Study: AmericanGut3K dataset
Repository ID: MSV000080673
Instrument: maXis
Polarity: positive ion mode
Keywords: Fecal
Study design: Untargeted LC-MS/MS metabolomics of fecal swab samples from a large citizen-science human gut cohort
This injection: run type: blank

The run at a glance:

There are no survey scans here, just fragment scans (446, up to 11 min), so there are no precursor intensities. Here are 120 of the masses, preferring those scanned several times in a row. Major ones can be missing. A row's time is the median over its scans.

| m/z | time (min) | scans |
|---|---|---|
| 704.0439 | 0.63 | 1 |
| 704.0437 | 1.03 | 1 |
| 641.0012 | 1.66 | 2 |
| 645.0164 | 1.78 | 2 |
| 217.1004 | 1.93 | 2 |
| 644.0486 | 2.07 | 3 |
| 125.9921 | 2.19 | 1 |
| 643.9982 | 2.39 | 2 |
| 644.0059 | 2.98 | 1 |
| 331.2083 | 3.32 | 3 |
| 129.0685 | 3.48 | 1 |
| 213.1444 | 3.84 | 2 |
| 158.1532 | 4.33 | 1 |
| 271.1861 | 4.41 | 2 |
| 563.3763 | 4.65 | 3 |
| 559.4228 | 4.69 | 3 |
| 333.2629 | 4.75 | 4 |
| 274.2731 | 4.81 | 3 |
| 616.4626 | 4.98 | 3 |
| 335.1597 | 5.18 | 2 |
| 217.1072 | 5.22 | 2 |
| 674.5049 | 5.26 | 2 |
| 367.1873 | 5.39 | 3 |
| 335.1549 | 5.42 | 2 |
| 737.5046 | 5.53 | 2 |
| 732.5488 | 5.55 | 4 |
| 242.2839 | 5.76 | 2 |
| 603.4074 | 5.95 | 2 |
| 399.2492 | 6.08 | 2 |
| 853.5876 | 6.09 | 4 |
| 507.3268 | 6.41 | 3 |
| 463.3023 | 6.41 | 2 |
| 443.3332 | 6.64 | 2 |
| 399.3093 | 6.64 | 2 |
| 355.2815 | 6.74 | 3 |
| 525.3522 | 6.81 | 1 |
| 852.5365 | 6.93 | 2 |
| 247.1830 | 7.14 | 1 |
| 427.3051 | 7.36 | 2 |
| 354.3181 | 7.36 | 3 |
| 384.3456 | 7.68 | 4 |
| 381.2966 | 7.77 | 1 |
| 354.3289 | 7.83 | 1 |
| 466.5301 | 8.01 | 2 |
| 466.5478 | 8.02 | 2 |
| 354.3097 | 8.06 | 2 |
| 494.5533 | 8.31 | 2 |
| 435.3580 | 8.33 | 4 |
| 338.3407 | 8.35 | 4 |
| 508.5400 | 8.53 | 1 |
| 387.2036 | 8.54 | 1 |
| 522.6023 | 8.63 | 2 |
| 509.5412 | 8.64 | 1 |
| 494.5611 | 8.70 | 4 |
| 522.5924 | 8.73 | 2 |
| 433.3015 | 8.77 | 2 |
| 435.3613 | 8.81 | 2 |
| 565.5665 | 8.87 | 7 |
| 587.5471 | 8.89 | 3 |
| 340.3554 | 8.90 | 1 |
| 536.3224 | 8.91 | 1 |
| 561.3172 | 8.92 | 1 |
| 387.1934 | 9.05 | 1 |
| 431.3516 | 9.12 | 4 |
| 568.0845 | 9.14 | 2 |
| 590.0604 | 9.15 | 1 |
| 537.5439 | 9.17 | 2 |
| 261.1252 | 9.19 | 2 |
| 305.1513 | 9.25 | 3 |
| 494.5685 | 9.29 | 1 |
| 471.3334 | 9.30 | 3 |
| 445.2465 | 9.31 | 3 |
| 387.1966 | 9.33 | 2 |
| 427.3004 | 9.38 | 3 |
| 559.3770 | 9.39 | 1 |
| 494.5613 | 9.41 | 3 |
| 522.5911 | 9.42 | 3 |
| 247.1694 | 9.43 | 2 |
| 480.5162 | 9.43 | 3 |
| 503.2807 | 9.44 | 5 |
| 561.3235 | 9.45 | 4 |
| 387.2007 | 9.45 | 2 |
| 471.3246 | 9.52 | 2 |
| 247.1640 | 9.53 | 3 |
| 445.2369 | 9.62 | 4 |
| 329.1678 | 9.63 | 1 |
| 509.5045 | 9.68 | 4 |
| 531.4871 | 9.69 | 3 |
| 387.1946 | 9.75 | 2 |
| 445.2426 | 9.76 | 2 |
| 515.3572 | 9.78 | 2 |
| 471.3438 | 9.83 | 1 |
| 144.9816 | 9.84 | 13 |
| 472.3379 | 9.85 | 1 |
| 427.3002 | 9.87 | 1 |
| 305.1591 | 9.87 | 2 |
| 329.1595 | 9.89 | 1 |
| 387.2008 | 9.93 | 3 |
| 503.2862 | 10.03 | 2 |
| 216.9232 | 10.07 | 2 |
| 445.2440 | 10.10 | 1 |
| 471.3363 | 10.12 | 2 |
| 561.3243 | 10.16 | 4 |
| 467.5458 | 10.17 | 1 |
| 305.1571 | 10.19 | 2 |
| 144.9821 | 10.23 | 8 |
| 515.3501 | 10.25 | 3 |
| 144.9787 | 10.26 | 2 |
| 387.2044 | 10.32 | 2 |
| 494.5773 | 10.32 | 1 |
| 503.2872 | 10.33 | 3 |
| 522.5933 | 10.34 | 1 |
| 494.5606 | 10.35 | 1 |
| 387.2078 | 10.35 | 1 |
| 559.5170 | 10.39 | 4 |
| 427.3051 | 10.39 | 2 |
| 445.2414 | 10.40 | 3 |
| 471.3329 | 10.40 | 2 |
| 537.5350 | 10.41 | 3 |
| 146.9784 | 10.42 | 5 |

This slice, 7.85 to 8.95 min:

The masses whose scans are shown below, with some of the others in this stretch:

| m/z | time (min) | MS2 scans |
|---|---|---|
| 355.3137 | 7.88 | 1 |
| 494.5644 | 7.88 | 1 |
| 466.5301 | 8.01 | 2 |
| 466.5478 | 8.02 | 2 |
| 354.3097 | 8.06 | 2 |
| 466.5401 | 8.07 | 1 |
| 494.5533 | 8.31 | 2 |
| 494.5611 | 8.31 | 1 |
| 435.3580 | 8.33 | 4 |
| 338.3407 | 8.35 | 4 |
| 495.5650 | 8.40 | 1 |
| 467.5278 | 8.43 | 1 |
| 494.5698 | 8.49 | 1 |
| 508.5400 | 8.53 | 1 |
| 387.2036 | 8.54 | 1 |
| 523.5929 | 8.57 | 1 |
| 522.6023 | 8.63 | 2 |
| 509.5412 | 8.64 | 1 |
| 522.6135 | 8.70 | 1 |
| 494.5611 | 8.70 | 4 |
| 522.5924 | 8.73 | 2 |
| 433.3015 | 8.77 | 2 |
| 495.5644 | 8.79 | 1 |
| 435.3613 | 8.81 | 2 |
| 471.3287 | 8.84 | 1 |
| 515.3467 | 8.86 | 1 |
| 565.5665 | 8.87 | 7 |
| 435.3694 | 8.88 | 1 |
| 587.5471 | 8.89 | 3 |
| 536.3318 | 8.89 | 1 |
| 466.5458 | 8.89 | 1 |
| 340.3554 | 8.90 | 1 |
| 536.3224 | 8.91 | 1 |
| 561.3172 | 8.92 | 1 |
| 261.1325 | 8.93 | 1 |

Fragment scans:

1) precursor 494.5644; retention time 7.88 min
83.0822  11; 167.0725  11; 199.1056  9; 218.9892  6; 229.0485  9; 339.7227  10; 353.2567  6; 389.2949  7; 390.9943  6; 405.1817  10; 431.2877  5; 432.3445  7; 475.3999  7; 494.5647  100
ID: Best ion formula, uncertain: C34H72N+. This scan alone may not settle the call.

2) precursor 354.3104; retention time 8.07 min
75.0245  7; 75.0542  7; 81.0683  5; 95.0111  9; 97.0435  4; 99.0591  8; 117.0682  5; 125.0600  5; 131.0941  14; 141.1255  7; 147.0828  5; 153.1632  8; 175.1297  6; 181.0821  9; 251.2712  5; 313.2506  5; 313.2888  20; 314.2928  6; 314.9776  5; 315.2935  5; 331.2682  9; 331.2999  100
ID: Low-mass fragments fit 153.1632 C11H21+, 75.0542 C2H7N2O+.

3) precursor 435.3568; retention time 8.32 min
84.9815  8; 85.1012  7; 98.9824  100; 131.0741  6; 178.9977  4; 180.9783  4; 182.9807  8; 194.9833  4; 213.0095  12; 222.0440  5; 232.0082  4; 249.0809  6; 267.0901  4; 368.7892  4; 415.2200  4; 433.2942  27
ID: [M+H]+ of C24H51O4P; best candidate, uncertain: Tris(2-ethylhexyl)phosphate, CCCCC(CC)COP(=O)(OCC(CC)CCCC)OCC(CC)CCCC. Much of the strong signal is not assigned to this ion.

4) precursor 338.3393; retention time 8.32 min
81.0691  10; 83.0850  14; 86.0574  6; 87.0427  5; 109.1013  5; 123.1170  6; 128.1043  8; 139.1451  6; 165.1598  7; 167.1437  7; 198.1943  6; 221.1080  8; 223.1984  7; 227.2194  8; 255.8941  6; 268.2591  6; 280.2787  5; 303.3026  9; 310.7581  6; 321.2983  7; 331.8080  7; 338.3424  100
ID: Best ion formula, uncertain: C22H44NO+. This scan alone may not settle the call.

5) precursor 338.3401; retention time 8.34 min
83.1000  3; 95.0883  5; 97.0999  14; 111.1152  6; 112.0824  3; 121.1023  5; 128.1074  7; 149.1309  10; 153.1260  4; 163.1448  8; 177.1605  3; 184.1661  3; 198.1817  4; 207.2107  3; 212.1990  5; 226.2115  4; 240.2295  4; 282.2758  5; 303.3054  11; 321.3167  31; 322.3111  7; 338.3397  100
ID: The ion is C22H44NO+. This scan alone may not settle the call.

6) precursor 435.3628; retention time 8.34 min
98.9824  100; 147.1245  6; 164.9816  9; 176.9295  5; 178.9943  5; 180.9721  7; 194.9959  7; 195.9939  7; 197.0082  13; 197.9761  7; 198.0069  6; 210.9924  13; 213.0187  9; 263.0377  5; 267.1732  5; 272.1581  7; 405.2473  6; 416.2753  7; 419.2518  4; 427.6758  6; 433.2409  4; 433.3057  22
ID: The ion is C24H52O4P+. This scan alone may not settle the call. Much of the strong signal is not assigned to this ion.

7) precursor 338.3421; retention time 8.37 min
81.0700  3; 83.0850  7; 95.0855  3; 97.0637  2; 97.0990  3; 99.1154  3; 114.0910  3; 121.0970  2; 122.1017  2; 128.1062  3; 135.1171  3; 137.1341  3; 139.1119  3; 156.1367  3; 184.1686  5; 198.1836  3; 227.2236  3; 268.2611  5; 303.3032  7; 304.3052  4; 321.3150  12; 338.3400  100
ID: Tentatively the lipid FA 22:1 amide (C22H43NO, [M+H]+). Confidence 0.54.

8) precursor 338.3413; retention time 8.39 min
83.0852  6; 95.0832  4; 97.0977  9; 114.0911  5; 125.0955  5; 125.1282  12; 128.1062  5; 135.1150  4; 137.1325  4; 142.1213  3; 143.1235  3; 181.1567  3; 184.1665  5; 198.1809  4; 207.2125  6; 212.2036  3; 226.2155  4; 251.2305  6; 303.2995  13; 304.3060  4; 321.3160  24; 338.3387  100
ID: Fragments: 321.3160 C22H41O+, 83.0852 C6H11+. Likely the lipid FA 22:1 amide (C22H43NO, [M+H]+).

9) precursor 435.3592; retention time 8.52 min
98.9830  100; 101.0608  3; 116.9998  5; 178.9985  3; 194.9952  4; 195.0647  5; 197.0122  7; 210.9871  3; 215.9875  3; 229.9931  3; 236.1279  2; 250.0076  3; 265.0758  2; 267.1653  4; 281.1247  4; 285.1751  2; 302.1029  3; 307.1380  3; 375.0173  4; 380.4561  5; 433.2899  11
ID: [M+H]+ of C24H51O4P; best candidate, uncertain: Tris(2-ethylhexyl)phosphate, CCCCC(CC)COP(=O)(OCC(CC)CCCC)OCC(CC)CCCC. Confidence 0.63. Class: Organic phosphoric acids and derivatives.
Ranked candidates for C24H51O4P [M+H]+:
  Tris(2-ethylhexyl)phosphate, CCCCC(CC)COP(=O)(OCC(CC)CCCC)OCC(CC)CCCC, p=0.63
  dodecyl dihexyl phosphate, CCCCCCCCCCCCOP(=O)(OCCCCCC)OCCCCCC, p=0.05
  other, p=0.32

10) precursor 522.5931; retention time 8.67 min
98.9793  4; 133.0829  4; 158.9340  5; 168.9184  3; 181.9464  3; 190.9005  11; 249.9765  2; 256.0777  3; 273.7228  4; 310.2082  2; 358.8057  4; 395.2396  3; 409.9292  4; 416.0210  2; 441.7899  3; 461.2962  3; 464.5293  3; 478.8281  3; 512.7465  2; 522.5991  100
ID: Best ion formula, uncertain: C36H76N+. This scan alone may not settle the call.

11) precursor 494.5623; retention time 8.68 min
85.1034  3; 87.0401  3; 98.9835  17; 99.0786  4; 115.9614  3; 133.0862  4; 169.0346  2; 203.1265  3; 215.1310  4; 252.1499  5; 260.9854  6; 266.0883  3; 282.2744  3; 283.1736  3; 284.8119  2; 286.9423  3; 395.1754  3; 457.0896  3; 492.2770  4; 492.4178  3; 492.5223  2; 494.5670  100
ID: Best ion formula, uncertain: C34H72N+. This scan alone may not settle the call.

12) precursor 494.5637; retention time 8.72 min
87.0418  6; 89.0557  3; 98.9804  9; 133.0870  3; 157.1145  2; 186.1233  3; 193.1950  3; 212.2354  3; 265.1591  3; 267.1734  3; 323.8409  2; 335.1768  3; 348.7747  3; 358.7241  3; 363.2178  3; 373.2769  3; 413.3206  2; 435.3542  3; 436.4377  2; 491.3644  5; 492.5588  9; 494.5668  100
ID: Best ion formula, uncertain: C34H72N+. This scan alone may not settle the call.

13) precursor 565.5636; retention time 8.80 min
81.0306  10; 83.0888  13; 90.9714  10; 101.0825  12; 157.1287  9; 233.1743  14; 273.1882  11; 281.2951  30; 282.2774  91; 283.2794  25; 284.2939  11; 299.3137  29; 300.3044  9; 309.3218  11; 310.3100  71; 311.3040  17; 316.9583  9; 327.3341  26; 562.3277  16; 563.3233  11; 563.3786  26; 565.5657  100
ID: [M+H]+ of C36H72N2O2; a weak lead is N-[2-(hexadecanoylamino)ethyl]octadecanamide, CCCCCCCCCCCCCCCCCC(=O)NCCNC(=O)CCCCCCCCCCCCCCC or something close to it. This scan alone may not settle the call. Confidence 0.68.

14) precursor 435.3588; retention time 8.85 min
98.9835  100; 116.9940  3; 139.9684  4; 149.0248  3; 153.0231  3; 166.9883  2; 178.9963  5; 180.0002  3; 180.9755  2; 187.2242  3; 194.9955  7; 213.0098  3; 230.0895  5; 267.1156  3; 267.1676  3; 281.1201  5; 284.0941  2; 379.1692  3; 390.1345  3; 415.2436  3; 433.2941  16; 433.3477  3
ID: [M+H]+ of C24H51O4P; best candidate, uncertain: Tris(2-ethylhexyl)phosphate, CCCCC(CC)COP(=O)(OCC(CC)CCCC)OCC(CC)CCCC. Confidence 0.64. Class: Organic phosphoric acids and derivatives.
Ranked candidates for C24H51O4P [M+H]+:
  Tris(2-ethylhexyl)phosphate, CCCCC(CC)COP(=O)(OCC(CC)CCCC)OCC(CC)CCCC, p=0.64
  dodecyl dihexyl phosphate, CCCCCCCCCCCCOP(=O)(OCCCCCC)OCCCCCC, p=0.08
  trioctyl phosphate, CCCCCCCCOP(=O)(OCCCCCCCC)OCCCCCCCC, p=0.06
  didodecyl hydrogen phosphate, CCCCCCCCCCCCOP(=O)(O)OCCCCCCCCCCCC, p=0.03
  other, p=0.19

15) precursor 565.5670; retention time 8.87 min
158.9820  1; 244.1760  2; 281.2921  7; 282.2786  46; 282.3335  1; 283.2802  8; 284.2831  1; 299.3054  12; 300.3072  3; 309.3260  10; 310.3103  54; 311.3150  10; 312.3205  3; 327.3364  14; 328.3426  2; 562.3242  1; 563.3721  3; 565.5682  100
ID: Peaks explained: 327.3364 C20H43N2O+, 310.3103 C20H40NO+, 282.2786 C18H36NO+. [M+H]+ of C36H72N2O2; probably N-[2-(hexadecanoylamino)ethyl]octadecanamide, CCCCCCCCCCCCCCCCCC(=O)NCCNC(=O)CCCCCCCCCCCCCCC or a near isomer. Confidence 0.72.

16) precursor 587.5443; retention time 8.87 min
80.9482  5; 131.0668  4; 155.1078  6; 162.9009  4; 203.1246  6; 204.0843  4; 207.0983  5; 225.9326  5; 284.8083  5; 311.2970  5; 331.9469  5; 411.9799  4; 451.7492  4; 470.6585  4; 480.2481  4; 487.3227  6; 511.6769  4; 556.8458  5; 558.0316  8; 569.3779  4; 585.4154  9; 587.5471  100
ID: Comes out with scan 15, and the two masses fit one molecule, C36H72N2O2, as [M+H]+ there and [M+Na]+ here. So this ion is probably C36H72N2NaO2+.

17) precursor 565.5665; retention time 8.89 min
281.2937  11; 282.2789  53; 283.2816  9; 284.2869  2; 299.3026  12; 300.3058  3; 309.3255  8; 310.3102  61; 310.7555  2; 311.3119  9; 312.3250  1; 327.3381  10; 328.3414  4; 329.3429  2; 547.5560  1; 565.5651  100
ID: [M+H]+ of C36H72N2O2; probably N-[2-(hexadecanoylamino)ethyl]octadecanamide, CCCCCCCCCCCCCCCCCC(=O)NCCNC(=O)CCCCCCCCCCCCCCC or a near isomer. Confidence 0.72.

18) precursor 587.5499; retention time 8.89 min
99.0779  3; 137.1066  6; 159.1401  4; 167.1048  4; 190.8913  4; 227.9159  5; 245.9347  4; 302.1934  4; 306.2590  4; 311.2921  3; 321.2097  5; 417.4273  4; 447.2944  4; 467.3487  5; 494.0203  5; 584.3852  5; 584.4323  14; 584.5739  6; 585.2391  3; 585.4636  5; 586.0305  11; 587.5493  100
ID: Elutes with scan 15, and the two masses fit one molecule, C36H72N2O2, as [M+H]+ there and [M+Na]+ here. The ion is then C36H72N2NaO2+.

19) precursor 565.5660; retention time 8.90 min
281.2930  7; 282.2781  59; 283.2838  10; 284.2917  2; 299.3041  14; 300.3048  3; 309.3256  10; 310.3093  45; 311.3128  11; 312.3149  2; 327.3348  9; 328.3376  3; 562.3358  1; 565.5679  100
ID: [M+H]+ of C36H72N2O2; probably N-[2-(hexadecanoylamino)ethyl]octadecanamide, CCCCCCCCCCCCCCCCCC(=O)NCCNC(=O)CCCCCCCCCCCCCCC or a near isomer. Confidence 0.73. Class: Fatty Acyls.

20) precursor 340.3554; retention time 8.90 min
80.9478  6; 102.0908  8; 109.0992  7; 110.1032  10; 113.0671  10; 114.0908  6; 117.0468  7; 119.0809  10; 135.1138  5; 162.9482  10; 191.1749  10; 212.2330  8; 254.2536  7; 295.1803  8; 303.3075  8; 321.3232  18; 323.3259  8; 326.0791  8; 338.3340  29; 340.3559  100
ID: Best ion formula, uncertain: C22H46NO+. This scan alone may not settle the call.

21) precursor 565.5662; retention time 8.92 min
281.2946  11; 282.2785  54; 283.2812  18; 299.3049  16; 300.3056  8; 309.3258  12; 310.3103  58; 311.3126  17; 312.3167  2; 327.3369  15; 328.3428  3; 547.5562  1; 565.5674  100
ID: Assigned product ions: 327.3369 C20H43N2O+, 310.3103 C20H40NO+, 299.3049 C18H39N2O+, 282.2785 C18H36NO+. [M+H]+ of C36H72N2O2; probably N-[2-(hexadecanoylamino)ethyl]octadecanamide, CCCCCCCCCCCCCCCCCC(=O)NCCNC(=O)CCCCCCCCCCCCCCC or a near isomer. Confidence 0.73. Class: Fatty Acyls.

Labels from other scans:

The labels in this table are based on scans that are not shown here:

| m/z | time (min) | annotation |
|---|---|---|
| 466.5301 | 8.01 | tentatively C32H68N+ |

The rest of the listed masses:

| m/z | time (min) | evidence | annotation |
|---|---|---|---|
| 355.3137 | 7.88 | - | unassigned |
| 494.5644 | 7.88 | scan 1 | tentatively C34H72N+ |
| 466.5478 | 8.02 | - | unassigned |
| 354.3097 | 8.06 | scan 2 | unassigned |
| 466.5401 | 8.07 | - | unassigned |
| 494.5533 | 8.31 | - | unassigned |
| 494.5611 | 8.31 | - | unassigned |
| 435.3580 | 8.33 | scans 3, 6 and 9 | tentatively Tris(2-ethylhexyl)phosphate, C24H51O4P [M+H]+ (the spectrum may be mixed), usually a lab contaminant |
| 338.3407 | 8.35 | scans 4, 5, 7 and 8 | likely FA 22:1 amide, C22H43NO [M+H]+, usually a lab contaminant |
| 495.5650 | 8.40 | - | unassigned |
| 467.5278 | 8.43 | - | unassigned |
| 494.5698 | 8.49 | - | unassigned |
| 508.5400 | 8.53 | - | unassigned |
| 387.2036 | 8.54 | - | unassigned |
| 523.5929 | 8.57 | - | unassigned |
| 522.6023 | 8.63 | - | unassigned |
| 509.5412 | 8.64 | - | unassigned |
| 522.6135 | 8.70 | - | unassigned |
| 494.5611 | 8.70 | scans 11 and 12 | tentatively C34H72N+ |
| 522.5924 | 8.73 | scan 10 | tentatively C36H76N+ |
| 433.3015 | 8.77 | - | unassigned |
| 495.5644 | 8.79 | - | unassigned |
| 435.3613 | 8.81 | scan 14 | tentatively Tris(2-ethylhexyl)phosphate, C24H51O4P [M+H]+, usually a lab contaminant |
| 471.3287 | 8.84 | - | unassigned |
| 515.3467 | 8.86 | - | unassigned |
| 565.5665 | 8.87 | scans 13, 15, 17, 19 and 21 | likely N-[2-(hexadecanoylamino)ethyl]octadecanamide or an isomer, C36H72N2O2 [M+H]+, usually a lab contaminant |
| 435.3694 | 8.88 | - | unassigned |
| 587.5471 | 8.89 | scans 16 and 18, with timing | probably [M+Na]+ of the molecule that gives 565.5665 (likely N-[2-(hexadecanoylamino)ethyl]octadecanamide or an isomer), usually a lab contaminant |
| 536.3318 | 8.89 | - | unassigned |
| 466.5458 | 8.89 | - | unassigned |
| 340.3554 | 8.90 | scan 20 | tentatively C22H46NO+ |
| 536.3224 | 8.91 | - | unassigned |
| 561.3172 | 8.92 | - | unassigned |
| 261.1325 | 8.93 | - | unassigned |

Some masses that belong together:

- At 8.87 min, 2 masses probably come from one molecule, likely N-[2-(hexadecanoylamino)ethyl]octadecanamide or an isomer (C36H72N2O2), usually a lab contaminant: 565.5665 [M+H]+ and 587.5471 [M+Na]+.